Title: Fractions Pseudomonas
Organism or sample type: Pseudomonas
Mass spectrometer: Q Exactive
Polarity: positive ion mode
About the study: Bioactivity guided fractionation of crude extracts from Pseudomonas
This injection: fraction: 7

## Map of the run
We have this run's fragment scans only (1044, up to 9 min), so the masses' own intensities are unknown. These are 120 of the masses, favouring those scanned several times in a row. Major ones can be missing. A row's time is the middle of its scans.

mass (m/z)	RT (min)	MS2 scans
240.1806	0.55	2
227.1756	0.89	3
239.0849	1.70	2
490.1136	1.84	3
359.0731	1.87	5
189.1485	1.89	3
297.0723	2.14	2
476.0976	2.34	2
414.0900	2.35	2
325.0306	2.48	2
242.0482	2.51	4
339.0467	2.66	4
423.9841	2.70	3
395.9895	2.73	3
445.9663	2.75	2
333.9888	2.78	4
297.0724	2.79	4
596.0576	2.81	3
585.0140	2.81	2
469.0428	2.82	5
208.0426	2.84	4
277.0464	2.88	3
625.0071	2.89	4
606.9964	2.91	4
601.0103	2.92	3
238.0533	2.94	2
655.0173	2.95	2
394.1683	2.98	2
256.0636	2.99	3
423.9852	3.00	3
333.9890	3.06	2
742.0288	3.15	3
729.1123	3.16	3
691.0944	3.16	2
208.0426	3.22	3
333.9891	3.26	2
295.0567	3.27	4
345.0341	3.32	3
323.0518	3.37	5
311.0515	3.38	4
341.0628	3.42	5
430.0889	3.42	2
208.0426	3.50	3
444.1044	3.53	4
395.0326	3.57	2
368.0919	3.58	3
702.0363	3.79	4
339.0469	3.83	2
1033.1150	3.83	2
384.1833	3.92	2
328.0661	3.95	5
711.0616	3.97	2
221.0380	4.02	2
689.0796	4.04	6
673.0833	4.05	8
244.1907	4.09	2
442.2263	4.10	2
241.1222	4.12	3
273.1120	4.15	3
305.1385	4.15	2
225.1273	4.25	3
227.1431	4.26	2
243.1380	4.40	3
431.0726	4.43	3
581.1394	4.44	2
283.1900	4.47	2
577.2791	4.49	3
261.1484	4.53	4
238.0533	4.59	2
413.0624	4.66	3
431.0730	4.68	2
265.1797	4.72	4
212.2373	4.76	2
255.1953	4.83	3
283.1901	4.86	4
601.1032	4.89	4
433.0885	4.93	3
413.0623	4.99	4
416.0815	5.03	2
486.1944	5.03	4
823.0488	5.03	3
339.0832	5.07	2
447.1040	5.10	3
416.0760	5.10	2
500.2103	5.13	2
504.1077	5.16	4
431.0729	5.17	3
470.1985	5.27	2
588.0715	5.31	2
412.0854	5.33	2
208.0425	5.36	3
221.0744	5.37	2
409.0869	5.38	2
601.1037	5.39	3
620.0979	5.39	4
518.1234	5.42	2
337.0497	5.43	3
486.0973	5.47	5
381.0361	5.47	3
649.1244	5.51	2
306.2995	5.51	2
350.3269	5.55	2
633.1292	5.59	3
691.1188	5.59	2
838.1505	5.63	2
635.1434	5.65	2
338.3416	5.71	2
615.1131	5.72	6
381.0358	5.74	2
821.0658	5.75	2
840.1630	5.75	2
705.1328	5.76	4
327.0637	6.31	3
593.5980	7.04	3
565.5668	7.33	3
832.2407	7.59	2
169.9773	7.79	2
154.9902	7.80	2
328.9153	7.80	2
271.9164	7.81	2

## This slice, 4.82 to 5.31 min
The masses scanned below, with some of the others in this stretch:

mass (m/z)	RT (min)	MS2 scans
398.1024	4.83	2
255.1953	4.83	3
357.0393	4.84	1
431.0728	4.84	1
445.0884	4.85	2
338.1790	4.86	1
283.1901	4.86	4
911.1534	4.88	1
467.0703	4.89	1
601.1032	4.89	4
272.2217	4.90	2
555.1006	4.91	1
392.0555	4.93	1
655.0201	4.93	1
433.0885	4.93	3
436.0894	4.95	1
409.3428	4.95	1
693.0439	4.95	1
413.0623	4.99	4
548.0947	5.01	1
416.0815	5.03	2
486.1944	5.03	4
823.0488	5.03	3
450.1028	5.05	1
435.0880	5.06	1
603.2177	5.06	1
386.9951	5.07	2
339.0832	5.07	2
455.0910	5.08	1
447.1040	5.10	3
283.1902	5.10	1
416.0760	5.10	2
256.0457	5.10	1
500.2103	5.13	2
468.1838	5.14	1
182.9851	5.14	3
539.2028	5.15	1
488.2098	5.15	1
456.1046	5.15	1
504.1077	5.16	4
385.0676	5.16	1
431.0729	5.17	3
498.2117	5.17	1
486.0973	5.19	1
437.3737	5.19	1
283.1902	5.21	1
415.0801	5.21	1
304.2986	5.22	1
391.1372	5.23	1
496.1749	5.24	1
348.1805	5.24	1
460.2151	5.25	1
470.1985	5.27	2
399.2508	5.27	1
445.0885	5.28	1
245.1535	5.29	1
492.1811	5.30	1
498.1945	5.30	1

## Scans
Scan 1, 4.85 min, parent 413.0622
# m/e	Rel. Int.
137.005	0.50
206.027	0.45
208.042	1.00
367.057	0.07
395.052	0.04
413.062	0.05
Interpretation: Reads as iron adduct ion (FeC12H23NO11+). Estimated probability 0.50.

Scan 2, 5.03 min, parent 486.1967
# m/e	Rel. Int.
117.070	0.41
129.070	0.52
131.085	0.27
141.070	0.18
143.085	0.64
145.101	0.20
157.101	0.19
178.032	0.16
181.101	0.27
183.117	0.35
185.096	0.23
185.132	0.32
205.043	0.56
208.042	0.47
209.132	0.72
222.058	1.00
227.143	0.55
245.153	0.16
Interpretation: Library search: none. No confident formula. Small ions: 157.101 C12H13+, 145.101 C11H13+, 143.085 C11H11+, 141.070 C11H9+, 131.085 C10H11+, 129.070 C10H9+, 117.070 C9H9+.

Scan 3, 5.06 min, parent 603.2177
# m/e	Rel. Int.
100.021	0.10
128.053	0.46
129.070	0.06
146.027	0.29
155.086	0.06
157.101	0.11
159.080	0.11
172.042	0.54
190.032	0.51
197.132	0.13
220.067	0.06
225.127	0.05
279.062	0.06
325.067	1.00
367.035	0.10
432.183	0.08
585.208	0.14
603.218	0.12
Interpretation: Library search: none. No confident formula. Precursor loses H2O to 585.208. Small ions: 157.101 C12H13+, 155.086 C12H11+, 129.070 C10H9+.

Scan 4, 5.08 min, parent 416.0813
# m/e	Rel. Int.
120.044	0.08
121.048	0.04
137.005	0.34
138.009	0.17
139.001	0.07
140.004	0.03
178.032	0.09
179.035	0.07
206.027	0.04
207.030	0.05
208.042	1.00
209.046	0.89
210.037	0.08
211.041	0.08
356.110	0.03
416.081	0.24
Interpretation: Ion formula probably C20H19N2O4S2+. What was isolated is the M+1 isotope of that ion. Estimated probability 0.68.

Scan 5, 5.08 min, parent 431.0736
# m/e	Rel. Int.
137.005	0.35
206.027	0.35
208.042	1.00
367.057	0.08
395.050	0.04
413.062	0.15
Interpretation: Ion C20H19N2O5S2+, likely [M+H]+ of C20H18N2O5S2; structure open. Estimated probability 0.91.
Annotated peaks:
  413.062 = C20H17N2O4S2+
  395.050 = C20H15N2O3S2+
  367.057 = C19H15N2O2S2+
  208.042 = C10H10NO2S+
  206.027 = C10H8NO2S+
  137.005 = C7H5OS+

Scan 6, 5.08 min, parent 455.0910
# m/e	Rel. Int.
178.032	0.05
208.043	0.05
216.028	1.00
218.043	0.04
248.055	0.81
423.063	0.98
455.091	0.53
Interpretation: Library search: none. Formula candidates: C22H19N2O7S+, score 0.17.

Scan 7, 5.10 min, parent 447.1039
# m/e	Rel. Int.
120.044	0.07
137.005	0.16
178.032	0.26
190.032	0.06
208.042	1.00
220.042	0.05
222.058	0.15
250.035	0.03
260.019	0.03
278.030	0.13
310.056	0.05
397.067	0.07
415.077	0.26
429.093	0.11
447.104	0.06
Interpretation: Ion C21H23N2O5S2+, likely [M+H]+ of C21H22N2O5S2; structure open. Estimated probability 0.99.
Annotated peaks:
  447.104 = C21H23N2O5S2+ (precursor)
  429.093 = C21H21N2O4S2+
  415.077 = C20H19N2O4S2+
  397.067 = C20H17N2O3S2+
  310.056 = C14H16NO3S2+
  278.030 = C13H12NO2S2+
  222.058 = C11H12NO2S+
  220.042 = C11H10NO2S+
  208.042 = C10H10NO2S+
  190.032 = C10H8NOS+
  178.032 = C9H8NOS+
  137.005 = C7H5OS+
  120.044 = C7H6NO+

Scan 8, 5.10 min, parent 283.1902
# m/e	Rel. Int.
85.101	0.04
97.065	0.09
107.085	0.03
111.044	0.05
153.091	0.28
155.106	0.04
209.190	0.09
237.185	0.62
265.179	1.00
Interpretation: Ion C16H27O4+, likely [M+H]+ of C16H26O4; structure open. Estimated probability 1.00.
Annotated peaks:
  265.179 = C16H25O3+
  237.185 = C15H25O2+
  209.190 = C14H25O+
  153.091 = C9H13O2+
  111.044 = C6H7O2+
  97.065 = C6H9O+

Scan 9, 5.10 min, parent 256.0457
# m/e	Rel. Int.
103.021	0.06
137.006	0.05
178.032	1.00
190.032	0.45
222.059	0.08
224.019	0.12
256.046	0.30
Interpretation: Ion C11H14NO2S2+, likely [M+H]+ of C11H13NO2S2; structure open. Estimated probability 0.90.
Annotated peaks:
  256.046 = C11H14NO2S2+ (precursor)
  224.019 = C10H10NOS2+
  222.059 = C11H12NO2S+
  190.032 = C10H8NOS+
  178.032 = C9H8NOS+
  137.006 = C7H5OS+
  103.021 = C4H7OS+

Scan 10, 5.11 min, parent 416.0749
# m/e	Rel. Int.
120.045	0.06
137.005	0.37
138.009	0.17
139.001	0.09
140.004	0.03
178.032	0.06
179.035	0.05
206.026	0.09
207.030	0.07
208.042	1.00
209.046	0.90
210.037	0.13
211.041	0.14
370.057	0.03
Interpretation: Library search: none. Formula candidates: C15H18N3O9S+, score 0.59. If right, neutral C15H17N3O9S, [M+H]+. Assuming C15H18N3O9S+: fragment formulas: 210.037 C13H8NS+, 208.042 C10H10NO2S+, 178.032 C9H8NOS+, 137.005 C7H5OS+, 120.045 C7H6NO+.

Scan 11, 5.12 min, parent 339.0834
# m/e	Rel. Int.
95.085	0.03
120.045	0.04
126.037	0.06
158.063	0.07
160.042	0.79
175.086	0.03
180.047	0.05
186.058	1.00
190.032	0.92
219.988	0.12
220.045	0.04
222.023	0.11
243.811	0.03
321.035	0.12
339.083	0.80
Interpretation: Formula C15H18N2O3S2, ion [M+H]+. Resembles Pyochelin Methyl Ester (COC(=O)C1CSC(C2CSC(c3ccccc3O)=N2)N1C) but not peak for peak; possibly an isomer.
Annotated peaks:
  339.083 = C15H19N2O3S2+ (precursor)
  190.032 = C10H8NOS+
  186.058 = C8H12NO2S+
  180.047 = C9H10NOS+
  160.042 = C6H10NO2S+
  158.063 = C7H12NOS+
  126.037 = C6H8NS+
  120.045 = C7H6NO+

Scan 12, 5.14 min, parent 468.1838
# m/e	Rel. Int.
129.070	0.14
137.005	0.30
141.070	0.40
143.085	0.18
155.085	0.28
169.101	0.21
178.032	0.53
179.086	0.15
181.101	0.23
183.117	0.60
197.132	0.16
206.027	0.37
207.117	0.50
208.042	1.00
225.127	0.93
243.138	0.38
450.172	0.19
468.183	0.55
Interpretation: Ion C26H30NO5S+, likely [M+H]+ of C26H29NO5S; structure open. Estimated probability 0.87.
Annotated peaks:
  468.183 = C26H30NO5S+ (precursor)
  450.172 = C26H28NO4S+
  243.138 = C16H19O2+
  225.127 = C16H17O+
  208.042 = C10H10NO2S+
  207.117 = C16H15+
  206.027 = C10H8NO2S+
  197.132 = C15H17+
  183.117 = C14H15+
  181.101 = C14H13+
  179.086 = C14H11+
  178.032 = C9H8NOS+
  169.101 = C13H13+
  155.085 = C12H11+
  143.085 = C11H11+
  141.070 = C11H9+
  137.005 = C7H5OS+
  129.070 = C10H9+

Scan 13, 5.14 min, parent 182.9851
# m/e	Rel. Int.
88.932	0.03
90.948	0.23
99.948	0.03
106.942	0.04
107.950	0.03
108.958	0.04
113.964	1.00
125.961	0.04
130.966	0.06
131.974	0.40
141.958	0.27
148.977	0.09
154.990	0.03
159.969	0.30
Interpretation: Reads as inorganic or metal-containing ion. Estimated probability 0.80.

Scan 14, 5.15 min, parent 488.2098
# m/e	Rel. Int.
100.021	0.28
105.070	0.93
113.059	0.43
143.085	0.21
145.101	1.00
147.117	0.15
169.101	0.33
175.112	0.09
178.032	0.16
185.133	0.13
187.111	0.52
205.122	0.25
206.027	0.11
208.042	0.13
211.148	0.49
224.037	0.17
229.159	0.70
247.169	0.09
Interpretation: Composition C26H34NO6S+; not identified further. Estimated probability 0.95.
Annotated peaks:
  247.169 = C16H23O2+
  229.159 = C16H21O+
  224.037 = C10H10NO3S+
  211.148 = C16H19+
  208.042 = C10H10NO2S+
  206.027 = C10H8NO2S+
  205.122 = C13H17O2+
  187.111 = C13H15O+
  185.133 = C14H17+
  178.032 = C9H8NOS+
  175.112 = C12H15O+
  169.101 = C13H13+
  147.117 = C11H15+
  145.101 = C11H13+
  143.085 = C11H11+
  113.059 = C6H9O2+
  105.070 = C8H9+
  100.021 = C4H6NS+

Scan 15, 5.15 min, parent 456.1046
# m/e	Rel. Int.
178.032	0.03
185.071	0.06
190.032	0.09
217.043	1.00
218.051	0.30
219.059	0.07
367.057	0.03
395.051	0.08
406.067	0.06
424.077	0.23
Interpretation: Ion C22H22N3O4S2+, likely [M+H]+ of C22H21N3O4S2; structure open. Estimated probability 0.82.
Annotated peaks:
  424.077 = C21H18N3O3S2+
  406.067 = C21H16N3O2S2+
  395.051 = C20H15N2O3S2+
  219.059 = C11H11N2OS+
  218.051 = C11H10N2OS+•
  217.043 = C11H9N2OS+
  190.032 = C10H8NOS+
  185.071 = C11H9N2O+

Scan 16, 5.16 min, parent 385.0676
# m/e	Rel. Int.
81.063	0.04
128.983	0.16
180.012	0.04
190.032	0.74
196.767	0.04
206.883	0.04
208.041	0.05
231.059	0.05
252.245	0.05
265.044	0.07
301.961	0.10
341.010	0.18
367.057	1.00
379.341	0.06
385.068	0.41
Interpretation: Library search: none. Formula candidates: C16H18FN2O4S2+, score 0.27; C19H17N2O3S2+, score 0.17. Precursor loses H2O to 367.057.

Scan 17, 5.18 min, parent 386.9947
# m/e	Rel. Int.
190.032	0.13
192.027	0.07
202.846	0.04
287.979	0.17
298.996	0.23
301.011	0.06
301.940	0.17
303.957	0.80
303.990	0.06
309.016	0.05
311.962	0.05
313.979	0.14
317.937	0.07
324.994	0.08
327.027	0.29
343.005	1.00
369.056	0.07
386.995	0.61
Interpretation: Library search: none. Formula candidates: C13H11N2O8S2+, score 0.75. If right, neutral C13H10N2O8S2, [M+H]+. Assuming C13H11N2O8S2+: peaks explained: 343.005 C12H11N2O6S2+, 327.027 C12H11N2O7S+, 324.994 C12H9N2O5S2+, 313.979 C11H8NO6S2+, 311.962 C11H6NO6S2+, 309.016 C12H9N2O6S+, 303.957 C9H6NO7S2+, 301.011 C10H9N2O7S+, 298.996 C10H7N2O7S+, 287.979 C9H6NO8S+, 190.032 C10H8NOS+. Precursor loses CO2 to 343.005.

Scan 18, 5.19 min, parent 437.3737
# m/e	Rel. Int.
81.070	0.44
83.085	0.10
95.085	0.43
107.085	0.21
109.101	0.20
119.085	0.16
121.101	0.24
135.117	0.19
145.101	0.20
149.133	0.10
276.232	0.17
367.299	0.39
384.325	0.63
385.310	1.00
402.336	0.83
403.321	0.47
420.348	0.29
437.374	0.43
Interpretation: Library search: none. Formula candidates: C26H49N2O3+, score 0.94. If right, neutral C26H48N2O3, [M+H]+. Assuming C26H49N2O3+: peaks explained: 420.348 C26H46NO3+, 402.336 C26H44NO2+, 384.325 C26H42NO+, 276.232 C18H30NO+, 149.133 C11H17+, 145.101 C11H13+, 135.117 C10H15+, 121.101 C9H13+, 119.085 C9H11+, 109.101 C8H13+, 107.085 C8H11+, 95.085 C7H11+, 83.085 C6H11+, 81.070 C6H9+. Precursor loses NH3 to 420.348, H2O + NH3 to 402.336.

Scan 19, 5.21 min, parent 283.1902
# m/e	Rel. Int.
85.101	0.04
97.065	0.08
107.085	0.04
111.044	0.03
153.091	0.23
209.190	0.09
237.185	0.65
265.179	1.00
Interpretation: Ion C16H27O4+, likely [M+H]+ of C16H26O4; structure open. Estimated probability 1.00.
Annotated peaks:
  265.179 = C16H25O3+
  237.185 = C15H25O2+
  209.190 = C14H25O+
  153.091 = C9H13O2+
  97.065 = C6H9O+

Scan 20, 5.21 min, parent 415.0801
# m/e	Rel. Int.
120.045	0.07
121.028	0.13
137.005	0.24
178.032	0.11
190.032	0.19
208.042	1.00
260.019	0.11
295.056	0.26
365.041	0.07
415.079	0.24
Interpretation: Ion formula probably C20H19N2O4S2+. Estimated probability 0.77.
Annotated peaks:
  415.079 = C20H19N2O4S2+ (precursor)
  365.041 = C19H13N2O2S2+
  295.056 = C13H15N2O2S2+
  260.019 = C13H10NOS2+
  208.042 = C10H10NO2S+
  190.032 = C10H8NOS+
  178.032 = C9H8NOS+
  137.005 = C7H5OS+
  121.028 = C7H5O2+
  120.045 = C7H6NO+

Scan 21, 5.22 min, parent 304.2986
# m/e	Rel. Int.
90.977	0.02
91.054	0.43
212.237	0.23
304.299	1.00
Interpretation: [M]+ of C21H38N: Benzododecinium, CCCCCCCCCCCC[N+](C)(C)Cc1ccccc1, or an isomer much like it. Estimated probability 0.97.
Annotated peaks:
  304.299 = C21H38N+ (precursor)
  212.237 = C14H30N+
  91.054 = C7H7+

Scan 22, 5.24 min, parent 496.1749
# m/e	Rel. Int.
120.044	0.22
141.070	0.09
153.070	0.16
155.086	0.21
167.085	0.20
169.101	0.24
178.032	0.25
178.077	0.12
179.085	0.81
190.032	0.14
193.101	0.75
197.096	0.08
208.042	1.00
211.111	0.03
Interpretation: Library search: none. Formula candidates: C22H30N3O8S+, score 0.08. Small ions: 169.101 C13H13+, 155.086 C12H11+, 141.070 C11H9+.

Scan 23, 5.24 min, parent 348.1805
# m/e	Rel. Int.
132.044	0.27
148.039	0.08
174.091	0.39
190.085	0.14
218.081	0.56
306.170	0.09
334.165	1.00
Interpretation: Ion formula probably C19H26NO5+. Estimated probability 0.59.
Annotated peaks:
  334.165 = C18H24NO5+
  306.170 = C17H24NO4+
  218.081 = C12H12NO3+
  190.085 = C11H12NO2+
  174.091 = C11H12NO+
  148.039 = C8H6NO2+
  132.044 = C8H6NO+

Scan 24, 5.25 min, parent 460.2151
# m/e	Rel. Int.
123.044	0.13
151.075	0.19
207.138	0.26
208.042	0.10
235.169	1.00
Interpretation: Ion formula probably C25H34NO5S+. This scan alone may not settle the call. Estimated probability 0.87.
Annotated peaks:
  235.169 = C15H23O2+
  208.042 = C10H10NO2S+
  207.138 = C13H19O2+
  151.075 = C9H11O2+
  123.044 = C7H7O2+

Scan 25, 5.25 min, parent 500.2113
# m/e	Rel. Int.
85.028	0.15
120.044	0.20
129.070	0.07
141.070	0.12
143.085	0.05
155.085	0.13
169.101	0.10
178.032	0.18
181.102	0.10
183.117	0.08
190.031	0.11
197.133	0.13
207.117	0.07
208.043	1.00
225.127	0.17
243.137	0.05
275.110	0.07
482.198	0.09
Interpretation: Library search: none. Formula candidates: C27H34NO6S+, score 0.22. Small ions: 169.101 C13H13+, 155.085 C12H11+, 143.085 C11H11+, 141.070 C11H9+, 129.070 C10H9+, 85.028 C4H5O2+.

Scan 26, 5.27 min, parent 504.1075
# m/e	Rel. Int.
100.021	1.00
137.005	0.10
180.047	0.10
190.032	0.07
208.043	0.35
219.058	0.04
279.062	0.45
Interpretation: Ion C23H26N3O4S3+, likely [M+H]+ of C23H25N3O4S3; structure open. Estimated probability 0.80.
Annotated peaks:
  279.062 = C13H15N2OS2+
  208.043 = C10H10NO2S+
  190.032 = C10H8NOS+
  180.047 = C9H10NOS+
  137.005 = C7H5OS+
  100.021 = C4H6NS+

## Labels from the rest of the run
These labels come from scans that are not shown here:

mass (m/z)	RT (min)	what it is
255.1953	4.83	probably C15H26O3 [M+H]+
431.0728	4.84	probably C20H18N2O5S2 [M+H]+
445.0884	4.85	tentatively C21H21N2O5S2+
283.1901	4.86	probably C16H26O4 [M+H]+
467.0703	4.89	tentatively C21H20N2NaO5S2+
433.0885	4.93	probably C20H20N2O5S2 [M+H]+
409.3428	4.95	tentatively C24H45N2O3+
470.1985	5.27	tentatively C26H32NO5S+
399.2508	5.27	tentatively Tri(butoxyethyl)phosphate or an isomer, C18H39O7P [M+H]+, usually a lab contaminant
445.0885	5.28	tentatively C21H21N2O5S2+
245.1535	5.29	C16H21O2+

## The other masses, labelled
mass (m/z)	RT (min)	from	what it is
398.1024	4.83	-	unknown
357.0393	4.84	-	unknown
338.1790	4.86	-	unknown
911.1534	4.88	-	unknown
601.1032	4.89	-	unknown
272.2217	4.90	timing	probably [M+NH4]+ of the molecule that gives 255.1953 (C15H26O3)
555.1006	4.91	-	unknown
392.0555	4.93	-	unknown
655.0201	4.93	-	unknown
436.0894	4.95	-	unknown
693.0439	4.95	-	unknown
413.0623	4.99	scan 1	probably an iron adduct ion
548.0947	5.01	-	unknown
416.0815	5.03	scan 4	perhaps an isotope peak of C20H19N2O4S2+
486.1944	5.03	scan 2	unknown
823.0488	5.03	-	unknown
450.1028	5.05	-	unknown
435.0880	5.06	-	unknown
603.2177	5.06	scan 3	unknown
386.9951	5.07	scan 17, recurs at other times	unknown (perhaps background, or a peak's tail)
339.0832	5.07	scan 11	tentatively Pyochelin Methyl Ester or an isomer, C15H18N2O3S2 [M+H]+
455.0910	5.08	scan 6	unknown
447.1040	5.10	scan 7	probably C21H22N2O5S2 [M+H]+
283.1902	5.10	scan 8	probably C16H26O4 [M+H]+
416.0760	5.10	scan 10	unknown
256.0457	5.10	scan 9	probably C11H13NO2S2 [M+H]+
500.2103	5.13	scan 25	unknown
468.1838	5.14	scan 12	probably C26H29NO5S [M+H]+
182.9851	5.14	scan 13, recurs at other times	probably an inorganic or metal-containing ion (perhaps background, or a peak's tail)
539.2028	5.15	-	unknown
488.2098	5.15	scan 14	C26H34NO6S+
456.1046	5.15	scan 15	probably C22H21N3O4S2 [M+H]+
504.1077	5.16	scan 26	probably C23H25N3O4S3 [M+H]+
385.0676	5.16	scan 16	unknown
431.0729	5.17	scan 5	probably C20H18N2O5S2 [M+H]+
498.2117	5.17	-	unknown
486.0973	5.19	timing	probably [M+H-H2O]+ of the molecule that gives 504.1077 (C23H25N3O4S3)
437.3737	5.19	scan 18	unknown
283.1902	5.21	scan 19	probably C16H26O4 [M+H]+
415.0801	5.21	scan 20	tentatively C20H19N2O4S2+
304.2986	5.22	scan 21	Benzododecinium or an isomer, C21H38N [M]+, usually a lab contaminant
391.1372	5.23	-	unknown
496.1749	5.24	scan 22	unknown
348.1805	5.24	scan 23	tentatively C19H26NO5+
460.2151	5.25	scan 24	tentatively C25H34NO5S+
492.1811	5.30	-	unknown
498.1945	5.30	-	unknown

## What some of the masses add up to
- At 4.83 min, 2 masses probably come from one molecule, C15H26O3: 255.1953 [M+H]+ and 272.2217 [M+NH4]+.
- At 5.16 min, 2 masses probably come from one molecule, C23H25N3O4S3: 504.1077 [M+H]+ and 486.0973 [M+H-H2O]+.